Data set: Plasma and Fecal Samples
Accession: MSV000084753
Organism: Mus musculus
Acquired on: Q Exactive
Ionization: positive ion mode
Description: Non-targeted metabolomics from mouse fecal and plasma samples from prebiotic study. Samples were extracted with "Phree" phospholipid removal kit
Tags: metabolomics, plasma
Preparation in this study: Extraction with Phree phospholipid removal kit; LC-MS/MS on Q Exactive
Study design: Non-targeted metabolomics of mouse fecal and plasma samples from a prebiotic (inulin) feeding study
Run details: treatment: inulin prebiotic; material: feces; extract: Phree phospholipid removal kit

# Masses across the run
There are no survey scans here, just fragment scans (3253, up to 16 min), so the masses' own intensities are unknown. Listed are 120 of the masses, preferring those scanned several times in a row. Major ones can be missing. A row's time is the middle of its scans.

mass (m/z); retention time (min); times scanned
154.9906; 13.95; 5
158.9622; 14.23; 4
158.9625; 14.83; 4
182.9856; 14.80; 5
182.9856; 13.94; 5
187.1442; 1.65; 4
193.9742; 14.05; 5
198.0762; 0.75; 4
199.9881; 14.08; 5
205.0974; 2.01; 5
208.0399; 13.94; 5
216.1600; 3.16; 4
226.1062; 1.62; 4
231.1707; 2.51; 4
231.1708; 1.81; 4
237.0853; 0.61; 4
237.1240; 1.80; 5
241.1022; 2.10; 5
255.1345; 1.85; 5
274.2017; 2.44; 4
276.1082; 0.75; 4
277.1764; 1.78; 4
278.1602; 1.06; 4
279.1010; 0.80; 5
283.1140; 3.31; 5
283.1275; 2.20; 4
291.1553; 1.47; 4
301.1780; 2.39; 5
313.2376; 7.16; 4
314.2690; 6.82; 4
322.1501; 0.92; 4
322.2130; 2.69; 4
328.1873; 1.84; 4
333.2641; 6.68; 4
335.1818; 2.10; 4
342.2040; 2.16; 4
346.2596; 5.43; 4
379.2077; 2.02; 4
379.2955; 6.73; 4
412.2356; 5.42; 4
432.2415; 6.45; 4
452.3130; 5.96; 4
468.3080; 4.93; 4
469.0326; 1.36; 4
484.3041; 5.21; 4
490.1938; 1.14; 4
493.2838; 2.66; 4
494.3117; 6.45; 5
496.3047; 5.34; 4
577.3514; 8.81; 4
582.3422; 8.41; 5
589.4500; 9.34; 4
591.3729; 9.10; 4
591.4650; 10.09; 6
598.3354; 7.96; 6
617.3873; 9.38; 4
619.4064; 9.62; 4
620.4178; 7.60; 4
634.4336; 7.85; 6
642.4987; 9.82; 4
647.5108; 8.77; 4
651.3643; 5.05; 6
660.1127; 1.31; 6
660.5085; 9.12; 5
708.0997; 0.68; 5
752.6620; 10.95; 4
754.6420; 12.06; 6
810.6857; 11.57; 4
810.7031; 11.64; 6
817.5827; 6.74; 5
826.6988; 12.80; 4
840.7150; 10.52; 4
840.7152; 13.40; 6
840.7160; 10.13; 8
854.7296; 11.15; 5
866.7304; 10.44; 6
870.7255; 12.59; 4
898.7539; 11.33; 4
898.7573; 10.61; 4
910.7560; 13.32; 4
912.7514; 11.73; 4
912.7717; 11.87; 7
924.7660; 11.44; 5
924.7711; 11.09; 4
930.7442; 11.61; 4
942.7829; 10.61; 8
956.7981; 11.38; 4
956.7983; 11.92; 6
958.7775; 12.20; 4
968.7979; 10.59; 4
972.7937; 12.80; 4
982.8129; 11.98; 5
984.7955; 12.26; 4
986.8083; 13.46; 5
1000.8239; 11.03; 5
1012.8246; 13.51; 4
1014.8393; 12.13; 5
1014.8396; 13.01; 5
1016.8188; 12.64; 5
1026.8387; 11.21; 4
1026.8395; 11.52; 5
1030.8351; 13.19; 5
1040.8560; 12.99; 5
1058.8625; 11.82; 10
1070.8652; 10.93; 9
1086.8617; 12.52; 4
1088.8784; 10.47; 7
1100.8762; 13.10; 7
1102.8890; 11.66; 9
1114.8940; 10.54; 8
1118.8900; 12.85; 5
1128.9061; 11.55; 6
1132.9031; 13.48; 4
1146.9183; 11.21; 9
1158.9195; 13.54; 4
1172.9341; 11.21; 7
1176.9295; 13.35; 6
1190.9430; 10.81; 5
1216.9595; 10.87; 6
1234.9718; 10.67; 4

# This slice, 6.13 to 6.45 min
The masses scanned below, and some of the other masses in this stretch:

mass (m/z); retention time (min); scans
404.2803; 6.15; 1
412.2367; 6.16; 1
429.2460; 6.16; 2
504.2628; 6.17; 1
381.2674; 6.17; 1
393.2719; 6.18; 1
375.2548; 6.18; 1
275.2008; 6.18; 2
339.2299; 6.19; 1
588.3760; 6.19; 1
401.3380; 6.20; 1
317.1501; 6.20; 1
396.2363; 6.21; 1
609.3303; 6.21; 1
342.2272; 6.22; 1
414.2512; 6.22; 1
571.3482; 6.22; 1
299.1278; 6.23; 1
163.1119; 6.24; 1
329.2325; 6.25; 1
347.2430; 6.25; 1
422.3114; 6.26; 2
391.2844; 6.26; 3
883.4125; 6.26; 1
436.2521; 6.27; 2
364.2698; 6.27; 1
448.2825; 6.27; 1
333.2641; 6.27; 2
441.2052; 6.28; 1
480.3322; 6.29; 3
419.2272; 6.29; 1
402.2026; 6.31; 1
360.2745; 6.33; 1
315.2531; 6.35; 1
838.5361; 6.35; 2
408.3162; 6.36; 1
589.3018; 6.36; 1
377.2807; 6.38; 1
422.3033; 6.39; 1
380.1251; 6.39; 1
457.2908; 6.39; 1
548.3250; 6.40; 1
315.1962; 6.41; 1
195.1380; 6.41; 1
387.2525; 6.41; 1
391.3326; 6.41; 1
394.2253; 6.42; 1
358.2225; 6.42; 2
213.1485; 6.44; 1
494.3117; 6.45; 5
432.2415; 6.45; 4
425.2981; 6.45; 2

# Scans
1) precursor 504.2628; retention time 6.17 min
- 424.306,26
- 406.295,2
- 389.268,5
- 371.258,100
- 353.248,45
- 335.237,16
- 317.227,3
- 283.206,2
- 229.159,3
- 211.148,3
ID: Tentative composition C24H42NO8S+.

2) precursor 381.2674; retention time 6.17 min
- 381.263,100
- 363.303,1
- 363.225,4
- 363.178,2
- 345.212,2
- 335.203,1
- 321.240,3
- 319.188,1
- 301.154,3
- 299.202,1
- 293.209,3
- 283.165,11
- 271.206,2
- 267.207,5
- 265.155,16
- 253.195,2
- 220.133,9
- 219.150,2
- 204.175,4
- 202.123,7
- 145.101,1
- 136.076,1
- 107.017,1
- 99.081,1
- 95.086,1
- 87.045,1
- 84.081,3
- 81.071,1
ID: By mass alone: 145.101 C11H13+, 136.076 C8H10NO+, 99.081 C6H11O+, 95.086 C7H11+, 87.045 C4H7O2+, 84.081 C5H10N+, 81.071 C6H9+. Commonly read as 84.081 (lysine or pipecolate immonium), though other structures fit.

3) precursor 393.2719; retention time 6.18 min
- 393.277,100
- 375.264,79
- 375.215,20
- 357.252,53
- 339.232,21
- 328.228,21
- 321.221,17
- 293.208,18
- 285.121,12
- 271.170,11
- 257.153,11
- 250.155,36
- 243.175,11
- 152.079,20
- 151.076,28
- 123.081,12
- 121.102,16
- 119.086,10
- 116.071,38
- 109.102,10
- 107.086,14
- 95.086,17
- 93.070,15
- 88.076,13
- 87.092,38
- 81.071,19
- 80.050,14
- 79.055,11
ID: Tentative composition C22H37N2O4+.
Annotated peaks:
79.055: C6H7+
80.050: C5H6N+
81.071: C6H9+
87.092: C4H11N2+
88.076: C4H10NO+
93.070: C7H9+
95.086: C7H11+
107.086: C8H11+
109.102: C8H13+
116.071: C5H10NO2+
119.086: C9H11+
123.081: C8H11O+
151.076: C9H11O2+
243.175: C17H23O+
328.228: C21H30NO2+
375.264: C22H35N2O3+ (loss of H2O)
393.277: precursor

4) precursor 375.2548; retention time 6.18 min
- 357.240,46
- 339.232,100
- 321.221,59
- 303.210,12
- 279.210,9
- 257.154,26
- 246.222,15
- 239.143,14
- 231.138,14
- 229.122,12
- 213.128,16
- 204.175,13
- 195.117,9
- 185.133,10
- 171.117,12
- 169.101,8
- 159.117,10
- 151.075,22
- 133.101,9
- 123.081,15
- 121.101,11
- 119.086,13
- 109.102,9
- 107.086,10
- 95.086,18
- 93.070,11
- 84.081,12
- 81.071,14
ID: By mass alone: 171.117 C13H15+, 169.101 C13H13+, 159.117 C12H15+, 133.101 C10H13+, 123.081 C8H11O+, 119.086 C9H11+, 109.102 C8H13+, 107.086 C8H11+, 95.086 C7H11+, 93.070 C7H9+, 84.081 C5H10N+, 81.071 C6H9+.

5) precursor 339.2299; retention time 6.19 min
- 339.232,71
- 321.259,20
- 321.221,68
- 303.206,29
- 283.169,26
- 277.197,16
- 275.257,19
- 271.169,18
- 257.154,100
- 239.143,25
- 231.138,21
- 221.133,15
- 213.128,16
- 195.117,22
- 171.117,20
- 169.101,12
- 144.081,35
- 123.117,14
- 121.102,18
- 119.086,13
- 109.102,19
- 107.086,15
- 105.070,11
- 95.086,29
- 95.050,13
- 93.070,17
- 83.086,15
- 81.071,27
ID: Ion formula C23H31O2+; adduct and structure open.
Ranked candidates for C23H34O4 [M+H-2H2O]+:
Calcitroate, C=C1C(=CC=C2CCCC3(C)C2CCC3C(C)CC(=O)O)CC(O)CC1O: 0.11
CC(CC(=O)O)C1CCC2C3C(=O)CC4CC(=O)CCC4(C)C3CCC12C: 0.07
CC12CCCCC1CC(=O)C1C2CC(=O)C2(C)C(CCCC(=O)O)CCC12: 0.05
Digitoxigenin, CC12CCC(O)CC1CCC1C2CCC2(C)C(C3=CC(=O)OC3)CCC12O: 0.05
none of these: 0.72
Annotated peaks:
81.071: C6H9+
83.086: C6H11+
93.070: C7H9+
95.050: C6H7O+
95.086: C7H11+
105.070: C8H9+
107.086: C8H11+
109.102: C8H13+
119.086: C9H11+
123.117: C9H15+
169.101: C13H13+
171.117: C13H15+
195.117: C15H15+
213.128: C15H17O+
221.133: C17H17+
231.138: C15H19O2+
239.143: C17H19O+
257.154: C17H21O2+ (loss of C6H10)
271.169: C18H23O2+ (loss of C5H8)
277.197: C21H25+ (loss of C2H6O2)
283.169: C19H23O2+ (loss of C4H8)
321.221: C23H29O+ (loss of H2O)
339.232: precursor

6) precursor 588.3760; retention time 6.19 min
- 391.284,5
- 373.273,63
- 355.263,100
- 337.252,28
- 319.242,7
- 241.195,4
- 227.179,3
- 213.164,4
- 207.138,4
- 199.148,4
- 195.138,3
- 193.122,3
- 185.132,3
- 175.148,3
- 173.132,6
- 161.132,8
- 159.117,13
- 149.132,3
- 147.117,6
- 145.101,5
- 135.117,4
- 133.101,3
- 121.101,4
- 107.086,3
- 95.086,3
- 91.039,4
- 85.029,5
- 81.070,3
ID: Likely formula C30H50O10 ([M+NH4]+, ion C30H54NO10+). Some main peaks are unassigned, so the spectrum may be mixed.

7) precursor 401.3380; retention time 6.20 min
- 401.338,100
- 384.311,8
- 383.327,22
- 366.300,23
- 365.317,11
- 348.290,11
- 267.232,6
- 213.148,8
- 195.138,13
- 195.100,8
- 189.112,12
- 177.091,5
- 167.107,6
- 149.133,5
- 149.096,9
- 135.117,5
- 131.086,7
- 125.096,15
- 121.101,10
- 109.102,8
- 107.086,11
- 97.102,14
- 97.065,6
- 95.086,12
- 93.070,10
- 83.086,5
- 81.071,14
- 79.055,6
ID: Tentative composition C22H45N2O4+.
Annotated peaks:
79.055: C6H7+
81.071: C6H9+
83.086: C6H11+
93.070: C7H9+
95.086: C7H11+
97.065: C6H9O+
97.102: C7H13+
107.086: C8H11+
109.102: C8H13+
125.096: C8H13O+
131.086: C10H11+
135.117: C10H15+
149.096: C10H13O+
149.133: C11H17+
167.107: C10H15O2+
177.091: C11H13O2+
189.112: C9H17O4+
195.138: C12H19O2+
213.148: C12H21O3+
267.232: C17H31O2+
348.290: C22H38NO2+ (loss of 2 H2O + NH3)
365.317: C22H41N2O2+ (loss of 2 H2O)
366.300: C22H40NO3+ (loss of H2O + NH3)
383.327: C22H43N2O3+ (loss of H2O)
384.311: C22H42NO4+ (loss of NH3)
401.338: precursor

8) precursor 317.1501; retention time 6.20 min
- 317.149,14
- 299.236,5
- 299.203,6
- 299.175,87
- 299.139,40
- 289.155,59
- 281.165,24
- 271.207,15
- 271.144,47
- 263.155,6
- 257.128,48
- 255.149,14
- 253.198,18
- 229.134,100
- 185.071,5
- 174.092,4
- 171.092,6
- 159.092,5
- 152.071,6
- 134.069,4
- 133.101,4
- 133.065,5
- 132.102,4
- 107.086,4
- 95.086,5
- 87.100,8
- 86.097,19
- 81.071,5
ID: Likely formula C17H20N2O4 ([M+H]+, ion C17H21N2O4+).
Ranked candidates for C17H20N2O4 [M+H]+:
CCC1=C(C)C(=O)NC1=Cc1[nH]c(C=O)c(CCC(=O)O)c1C (in silico): 0.11
CCC1=C(C)C(=Cc2[nH]c(C=O)c(CCC(=O)O)c2C)NC1=O (in silico): 0.05
none of these: 0.84
Annotated peaks:
81.071: C6H9+
86.097: C5H12N+
95.086: C7H11+
107.086: C8H11+
133.065: C9H9O+
133.101: C10H13+
152.071: C8H10NO2+
159.092: C10H11N2+
171.092: C11H11N2+
174.092: C11H12NO+
185.071: C11H9N2O+
229.134: C14H17N2O+ (loss of C3H4O3)
255.149: C16H19N2O+ (loss of CH2O3)
257.128: C15H17N2O2+ (loss of C2H4O2)
271.144: C16H19N2O2+ (loss of CH2O2)
289.155: C16H21N2O3+ (loss of CO)
299.139: C17H19N2O3+ (loss of H2O)
317.149: precursor

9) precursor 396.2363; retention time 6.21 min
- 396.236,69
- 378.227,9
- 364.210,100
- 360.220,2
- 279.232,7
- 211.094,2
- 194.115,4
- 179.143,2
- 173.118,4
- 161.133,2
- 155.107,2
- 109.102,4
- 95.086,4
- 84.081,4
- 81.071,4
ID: Likely formula C19H35NO6 ([M+Na]+, ion C19H35NNaO6+).
Annotated peaks:
84.081: C5H10N+
95.086: C7H11+
173.118: C9H17O3+
279.232: C18H31O2+
364.210: C18H31NNaO5+ (loss of CH4O)
378.227: C19H33NNaO5+ (loss of H2O)
396.236: precursor

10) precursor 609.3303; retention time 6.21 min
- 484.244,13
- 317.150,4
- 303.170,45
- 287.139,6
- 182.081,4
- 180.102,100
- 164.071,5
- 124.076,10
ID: Likely formula C33H44N4O7 ([M+H]+, ion C33H45N4O7+). Likely class: Tetrapyrroles and derivatives.
Annotated peaks:
124.076: C7H10NO+
164.071: C9H10NO2+
180.102: C10H14NO2+
182.081: C9H12NO3+
287.139: C16H19N2O3+
303.170: C17H23N2O3+
317.150: C17H21N2O4+
484.244: C26H34N3O6+

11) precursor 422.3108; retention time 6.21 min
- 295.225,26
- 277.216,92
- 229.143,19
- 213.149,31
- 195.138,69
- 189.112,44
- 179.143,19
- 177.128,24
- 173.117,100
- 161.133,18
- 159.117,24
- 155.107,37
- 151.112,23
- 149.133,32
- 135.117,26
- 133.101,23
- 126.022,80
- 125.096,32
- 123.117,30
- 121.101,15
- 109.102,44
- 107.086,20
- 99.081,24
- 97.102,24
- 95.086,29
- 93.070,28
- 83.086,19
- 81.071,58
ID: Probably MG 18:1;O3, C21H40O7, as [M+NH4]+.
Annotated peaks:
81.071: C6H9+
83.086: C6H11+
93.070: C7H9+
95.086: C7H11+
97.102: C7H13+
99.081: C6H11O+
107.086: C8H11+
109.102: C8H13+
123.117: C9H15+
125.096: C8H13O+
133.101: C10H13+
135.117: C10H15+
149.133: C11H17+
151.112: C10H15O+
155.107: C9H15O2+
159.117: C12H15+
161.133: C12H17+
173.117: C9H17O3+
177.128: C12H17O+
179.143: C12H19O+
189.112: C9H17O4+
195.138: C12H19O2+
213.149: C12H21O3+
229.143: C12H21O4+
277.216: C18H29O2+

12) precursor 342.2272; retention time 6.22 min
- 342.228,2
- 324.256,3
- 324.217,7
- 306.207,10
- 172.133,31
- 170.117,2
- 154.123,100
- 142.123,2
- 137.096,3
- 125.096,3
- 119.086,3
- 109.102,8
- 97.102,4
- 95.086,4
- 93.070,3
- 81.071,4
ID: Likely formula C18H31NO5 ([M+H]+, ion C18H32NO5+).
Ranked candidates for C18H31NO5 [M+H]+:
O=C(O)CCCCCCCC(=O)NCC1(CC(=O)O)CCCCC1 (in silico): 0.12
none of these: 0.88
Annotated peaks:
109.102: C8H13+
154.123: C9H16NO+
172.133: C9H18NO2+
306.207: C18H28NO3+ (loss of 2 H2O)
324.217: C18H30NO4+ (loss of H2O)
342.228: precursor

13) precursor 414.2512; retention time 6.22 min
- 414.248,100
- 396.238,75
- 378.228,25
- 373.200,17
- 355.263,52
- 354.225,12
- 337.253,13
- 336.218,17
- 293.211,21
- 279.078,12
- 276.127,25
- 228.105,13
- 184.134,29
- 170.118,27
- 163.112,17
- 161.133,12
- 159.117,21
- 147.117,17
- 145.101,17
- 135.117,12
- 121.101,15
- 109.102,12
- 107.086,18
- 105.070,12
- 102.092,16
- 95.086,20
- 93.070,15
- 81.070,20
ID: Tentative composition C21H36NO7+. This scan alone may not settle the call.
Annotated peaks:
81.070: C6H9+
93.070: C7H9+
95.086: C7H11+
102.092: C5H12NO+
105.070: C8H9+
107.086: C8H11+
109.102: C8H13+
135.117: C10H15+
145.101: C11H13+
147.117: C11H15+
159.117: C12H15+
161.133: C12H17+
163.112: C11H15O+
170.118: C9H16NO2+
184.134: C10H18NO2+
293.211: C18H29O3+
336.218: C19H30NO4+ (loss of C2H6O3)
378.228: C21H32NO5+ (loss of 2 H2O)
396.238: C21H34NO6+ (loss of H2O)
414.248: precursor

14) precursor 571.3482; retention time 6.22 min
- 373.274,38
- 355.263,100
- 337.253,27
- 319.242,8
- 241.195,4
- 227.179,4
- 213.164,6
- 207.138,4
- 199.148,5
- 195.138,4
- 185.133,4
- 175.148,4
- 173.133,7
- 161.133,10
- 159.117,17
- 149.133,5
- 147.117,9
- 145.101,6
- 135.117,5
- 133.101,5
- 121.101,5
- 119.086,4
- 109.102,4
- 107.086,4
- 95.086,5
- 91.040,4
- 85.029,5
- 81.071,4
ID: Appears at about the same time as scan 6, and together they fit one molecule, C30H50O10, as [M+NH4]+ there and [M+H]+ here. So this ion is probably C30H51O10+.

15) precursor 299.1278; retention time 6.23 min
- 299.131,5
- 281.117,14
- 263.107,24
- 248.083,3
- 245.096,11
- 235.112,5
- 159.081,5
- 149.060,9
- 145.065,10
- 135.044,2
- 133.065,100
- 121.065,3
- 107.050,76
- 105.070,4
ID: Neutral formula C18H18O4 ([M+H]+); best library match Enterolactone, SMILES O=C1OCC(Cc2cccc(O)c2)C1Cc1cccc(O)c1. No standard was run, so an isomer is possible.
Annotated peaks:
105.070: C8H9+
107.050: C7H7O+
121.065: C8H9O+
133.065: C9H9O+
135.044: C8H7O2+
145.065: C10H9O+
149.060: C9H9O2+
159.081: C11H11O+
235.112: C17H15O+ (loss of CH2O2 + H2O)
245.096: C18H13O+ (loss of 3 H2O)
263.107: C18H15O2+ (loss of 2 H2O)
281.117: C18H17O3+ (loss of H2O)
299.131: precursor

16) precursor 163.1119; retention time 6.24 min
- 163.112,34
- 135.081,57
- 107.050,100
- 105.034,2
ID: Ion formula C11H15O+; adduct and structure open.
Ranked candidates for C11H16O2 [M+H-H2O]+:
1-(4-ethoxyphenyl)propan-1-ol, CCOc1ccc(C(O)CC)cc1: 0.18
none of these: 0.82
Annotated peaks:
107.050: C7H7O+ (loss of C4H8)
135.081: C9H11O+ (loss of C2H4)
163.112: precursor

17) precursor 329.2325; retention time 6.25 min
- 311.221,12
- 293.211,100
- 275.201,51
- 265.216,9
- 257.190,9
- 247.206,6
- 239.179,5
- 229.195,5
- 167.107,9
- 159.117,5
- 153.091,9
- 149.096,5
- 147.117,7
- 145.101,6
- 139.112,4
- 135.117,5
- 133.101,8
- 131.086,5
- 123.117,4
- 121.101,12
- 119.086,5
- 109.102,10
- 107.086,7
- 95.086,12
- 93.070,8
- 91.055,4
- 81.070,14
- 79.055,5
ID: Ion formula C18H33O5+; adduct and structure open. Likely class: Fatty Acyls.
Annotated peaks:
79.055: C6H7+
81.070: C6H9+
93.070: C7H9+
95.086: C7H11+
107.086: C8H11+
109.102: C8H13+
119.086: C9H11+
131.086: C10H11+
133.101: C10H13+
135.117: C10H15+
145.101: C11H13+
147.117: C11H15+
149.096: C10H13O+
153.091: C9H13O2+
159.117: C12H15+
167.107: C10H15O2+
229.195: C17H25+
239.179: C18H23+
247.206: C17H27O+
257.190: C18H25O+
265.216: C17H29O2+ (loss of CH2O2 + H2O)
275.201: C18H27O2+ (loss of 3 H2O)
293.211: C18H29O3+ (loss of 2 H2O)
311.221: C18H31O4+ (loss of H2O)

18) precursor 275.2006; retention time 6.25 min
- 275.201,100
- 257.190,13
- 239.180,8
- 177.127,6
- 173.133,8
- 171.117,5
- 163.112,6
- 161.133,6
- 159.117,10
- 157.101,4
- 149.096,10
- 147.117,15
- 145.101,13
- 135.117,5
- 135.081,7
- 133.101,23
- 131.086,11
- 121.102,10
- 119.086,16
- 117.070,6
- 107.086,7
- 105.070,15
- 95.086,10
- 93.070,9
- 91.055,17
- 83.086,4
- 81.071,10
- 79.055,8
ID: Ion formula C18H27O2+; adduct and structure open. Possibly formed in the source.
Annotated peaks:
79.055: C6H7+
81.071: C6H9+
83.086: C6H11+
91.055: C7H7+
93.070: C7H9+
95.086: C7H11+
105.070: C8H9+
107.086: C8H11+
117.070: C9H9+
119.086: C9H11+
131.086: C10H11+
133.101: C10H13+
135.081: C9H11O+
135.117: C10H15+
145.101: C11H13+
147.117: C11H15+
149.096: C10H13O+
157.101: C12H13+
159.117: C12H15+
161.133: C12H17+
163.112: C11H15O+
171.117: C13H15+
173.133: C13H17+
177.127: C12H17O+ (loss of C6H10O)
239.180: C18H23+ (loss of 2 H2O)
257.190: C18H25O+ (loss of H2O)
275.201: precursor

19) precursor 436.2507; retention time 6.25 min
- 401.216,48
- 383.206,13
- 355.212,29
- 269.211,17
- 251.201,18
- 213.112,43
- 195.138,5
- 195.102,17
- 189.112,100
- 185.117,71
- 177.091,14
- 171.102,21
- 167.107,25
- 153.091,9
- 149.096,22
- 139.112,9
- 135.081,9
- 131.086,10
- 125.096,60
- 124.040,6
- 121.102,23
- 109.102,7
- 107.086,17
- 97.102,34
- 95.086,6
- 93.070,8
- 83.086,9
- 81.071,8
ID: By mass alone: 135.081 C9H11O+, 131.086 C10H11+, 125.096 C8H13O+, 124.040 C6H6NO2+, 109.102 C8H13+, 107.086 C8H11+, 97.102 C7H13+, 95.086 C7H11+, 93.070 C7H9+, 83.086 C6H11+, 81.071 C6H9+. Ranked ion formulas (unconfirmed): C24H38NO4S+ 0.27.

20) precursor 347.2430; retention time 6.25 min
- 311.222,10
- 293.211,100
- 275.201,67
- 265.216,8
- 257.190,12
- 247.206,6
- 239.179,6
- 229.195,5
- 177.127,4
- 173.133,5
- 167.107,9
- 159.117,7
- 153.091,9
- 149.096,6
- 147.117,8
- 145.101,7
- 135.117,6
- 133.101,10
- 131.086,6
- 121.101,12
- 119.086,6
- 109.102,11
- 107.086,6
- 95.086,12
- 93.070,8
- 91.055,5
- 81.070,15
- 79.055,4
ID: Likely formula C18H34O6 ([M+H]+, ion C18H35O6+).
Annotated peaks:
79.055: C6H7+
81.070: C6H9+
91.055: C7H7+
93.070: C7H9+
95.086: C7H11+
107.086: C8H11+
109.102: C8H13+
119.086: C9H11+
131.086: C10H11+
133.101: C10H13+
135.117: C10H15+
145.101: C11H13+
147.117: C11H15+
149.096: C10H13O+
153.091: C9H13O2+
159.117: C12H15+
167.107: C10H15O2+
173.133: C13H17+
177.127: C12H17O+
229.195: C17H25+
247.206: C17H27O+
257.190: C18H25O+
265.216: C17H29O2+
275.201: C18H27O2+
293.211: C18H29O3+ (loss of 3 H2O)
311.222: C18H31O4+ (loss of 2 H2O)

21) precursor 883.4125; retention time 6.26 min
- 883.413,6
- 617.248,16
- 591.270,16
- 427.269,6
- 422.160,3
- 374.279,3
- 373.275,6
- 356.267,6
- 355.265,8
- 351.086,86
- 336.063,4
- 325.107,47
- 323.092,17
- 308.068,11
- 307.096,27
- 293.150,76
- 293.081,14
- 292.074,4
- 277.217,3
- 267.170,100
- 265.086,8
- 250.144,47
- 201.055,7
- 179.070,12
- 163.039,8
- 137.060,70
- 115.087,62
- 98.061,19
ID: Tentative composition C48H59N4O12+.
Annotated peaks:
98.061: C5H8NO+
115.087: C5H11N2O+
137.060: C8H9O2+
163.039: C9H7O3+
179.070: C10H11O3+
201.055: C12H9O3+
250.144: C14H20NO3+
265.086: C17H13O3+
267.170: C14H23N2O3+
293.150: C15H21N2O4+
307.096: C19H15O4+
308.068: C16H10N3O4+
323.092: C19H15O5+
325.107: C19H17O5+
351.086: C20H15O6+
355.265: C24H35O2+
373.275: C24H37O3+
427.269: C23H39O7+
883.413: precursor

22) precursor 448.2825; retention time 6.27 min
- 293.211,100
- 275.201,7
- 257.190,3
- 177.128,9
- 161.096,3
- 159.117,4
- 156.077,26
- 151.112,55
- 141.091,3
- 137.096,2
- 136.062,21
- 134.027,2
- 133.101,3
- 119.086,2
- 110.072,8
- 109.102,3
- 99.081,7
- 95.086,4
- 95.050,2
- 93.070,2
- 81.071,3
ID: By mass alone: 156.077 C6H10N3O2+, 151.112 C10H15O+, 136.062 C5H6N5+, 99.081 C6H11O+. Commonly read as 136.062 (protonated adenine), though other structures fit.

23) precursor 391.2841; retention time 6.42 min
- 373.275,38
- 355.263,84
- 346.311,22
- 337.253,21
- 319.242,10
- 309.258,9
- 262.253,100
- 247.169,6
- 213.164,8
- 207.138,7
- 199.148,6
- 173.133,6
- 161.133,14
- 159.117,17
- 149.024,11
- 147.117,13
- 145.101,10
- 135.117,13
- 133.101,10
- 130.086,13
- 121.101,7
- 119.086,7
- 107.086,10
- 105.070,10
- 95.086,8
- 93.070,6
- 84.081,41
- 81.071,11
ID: Precursor loses H2O to 373.275, 2 H2O to 355.263, 3 H2O to 337.253. By mass alone: 173.133 C13H17+, 161.133 C12H17+, 159.117 C12H15+, 147.117 C11H15+, 145.101 C11H13+, 135.117 C10H15+, 133.101 C10H13+, 130.086 C6H12NO2+, 119.086 C9H11+, 107.086 C8H11+, 105.070 C8H9+, 95.086 C7H11+, 93.070 C7H9+, 84.081 C5H10N+, 81.071 C6H9+. Commonly read as 84.081 (lysine or pipecolate immonium), though other structures fit.

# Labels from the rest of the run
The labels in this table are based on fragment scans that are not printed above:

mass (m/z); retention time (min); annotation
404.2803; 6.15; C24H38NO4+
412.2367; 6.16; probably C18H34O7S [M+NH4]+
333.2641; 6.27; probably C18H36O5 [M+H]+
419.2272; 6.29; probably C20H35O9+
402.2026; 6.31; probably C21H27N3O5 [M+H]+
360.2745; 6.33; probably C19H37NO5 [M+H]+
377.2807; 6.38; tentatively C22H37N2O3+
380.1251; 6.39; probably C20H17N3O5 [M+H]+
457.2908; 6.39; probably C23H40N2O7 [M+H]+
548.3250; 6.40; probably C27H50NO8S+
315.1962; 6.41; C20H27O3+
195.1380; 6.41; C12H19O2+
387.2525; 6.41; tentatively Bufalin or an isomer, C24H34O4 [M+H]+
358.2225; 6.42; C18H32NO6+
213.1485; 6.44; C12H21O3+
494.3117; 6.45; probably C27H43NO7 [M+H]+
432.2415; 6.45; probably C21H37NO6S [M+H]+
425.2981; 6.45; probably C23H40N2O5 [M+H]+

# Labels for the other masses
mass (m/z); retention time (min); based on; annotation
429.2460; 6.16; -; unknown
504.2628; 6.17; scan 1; tentatively C24H42NO8S+
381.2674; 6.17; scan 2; unknown
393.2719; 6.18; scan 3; tentatively C22H37N2O4+
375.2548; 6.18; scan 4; unknown
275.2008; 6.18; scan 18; C18H27O2+
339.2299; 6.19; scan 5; C23H31O2+
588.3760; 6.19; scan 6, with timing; probably [M+NH4]+ of the molecule that gives 571.3482 (C30H50O10)
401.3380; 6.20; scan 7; tentatively C22H45N2O4+
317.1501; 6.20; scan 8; probably C17H20N2O4 [M+H]+
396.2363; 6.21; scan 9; probably C19H35NO6 [M+Na]+
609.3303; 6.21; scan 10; probably C33H44N4O7 [M+H]+
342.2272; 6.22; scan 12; probably C18H31NO5 [M+H]+
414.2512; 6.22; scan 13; tentatively C21H36NO7+
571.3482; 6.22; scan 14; probably C30H50O10 [M+H]+ (the spectrum may be mixed)
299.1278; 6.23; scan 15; putatively Enterolactone, C18H18O4 [M+H]+
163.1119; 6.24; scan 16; C11H15O+
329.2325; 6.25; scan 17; C18H33O5+
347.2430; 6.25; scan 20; probably C18H34O6 [M+H]+
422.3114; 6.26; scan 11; likely MG 18:1;O3, C21H40O7 [M+NH4]+
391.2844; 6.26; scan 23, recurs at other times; unknown (perhaps background, or a peak's tail)
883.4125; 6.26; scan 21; tentatively C48H59N4O12+
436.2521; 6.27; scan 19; unknown
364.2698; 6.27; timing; probably [M+NH4]+ of the molecule that gives 347.2430 (C18H34O6)
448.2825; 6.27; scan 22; unknown
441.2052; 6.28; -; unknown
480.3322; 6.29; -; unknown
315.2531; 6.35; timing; probably [M+H-H2O]+ of the molecule that gives 333.2641 (C18H36O5)
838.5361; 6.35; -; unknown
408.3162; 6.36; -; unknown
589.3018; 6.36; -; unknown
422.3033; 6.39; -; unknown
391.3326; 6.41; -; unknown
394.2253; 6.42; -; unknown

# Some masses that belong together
- At 6.22 min, 2 masses probably come from one molecule, C30H50O10: 571.3482 [M+H]+ and 588.3760 [M+NH4]+.
- At 6.25 min, 2 masses probably come from one molecule, C18H34O6: 347.2430 [M+H]+ and 364.2698 [M+NH4]+.
- At 6.27 min, 2 masses probably come from one molecule, C18H36O5: 333.2641 [M+H]+ and 315.2531 [M+H-H2O]+.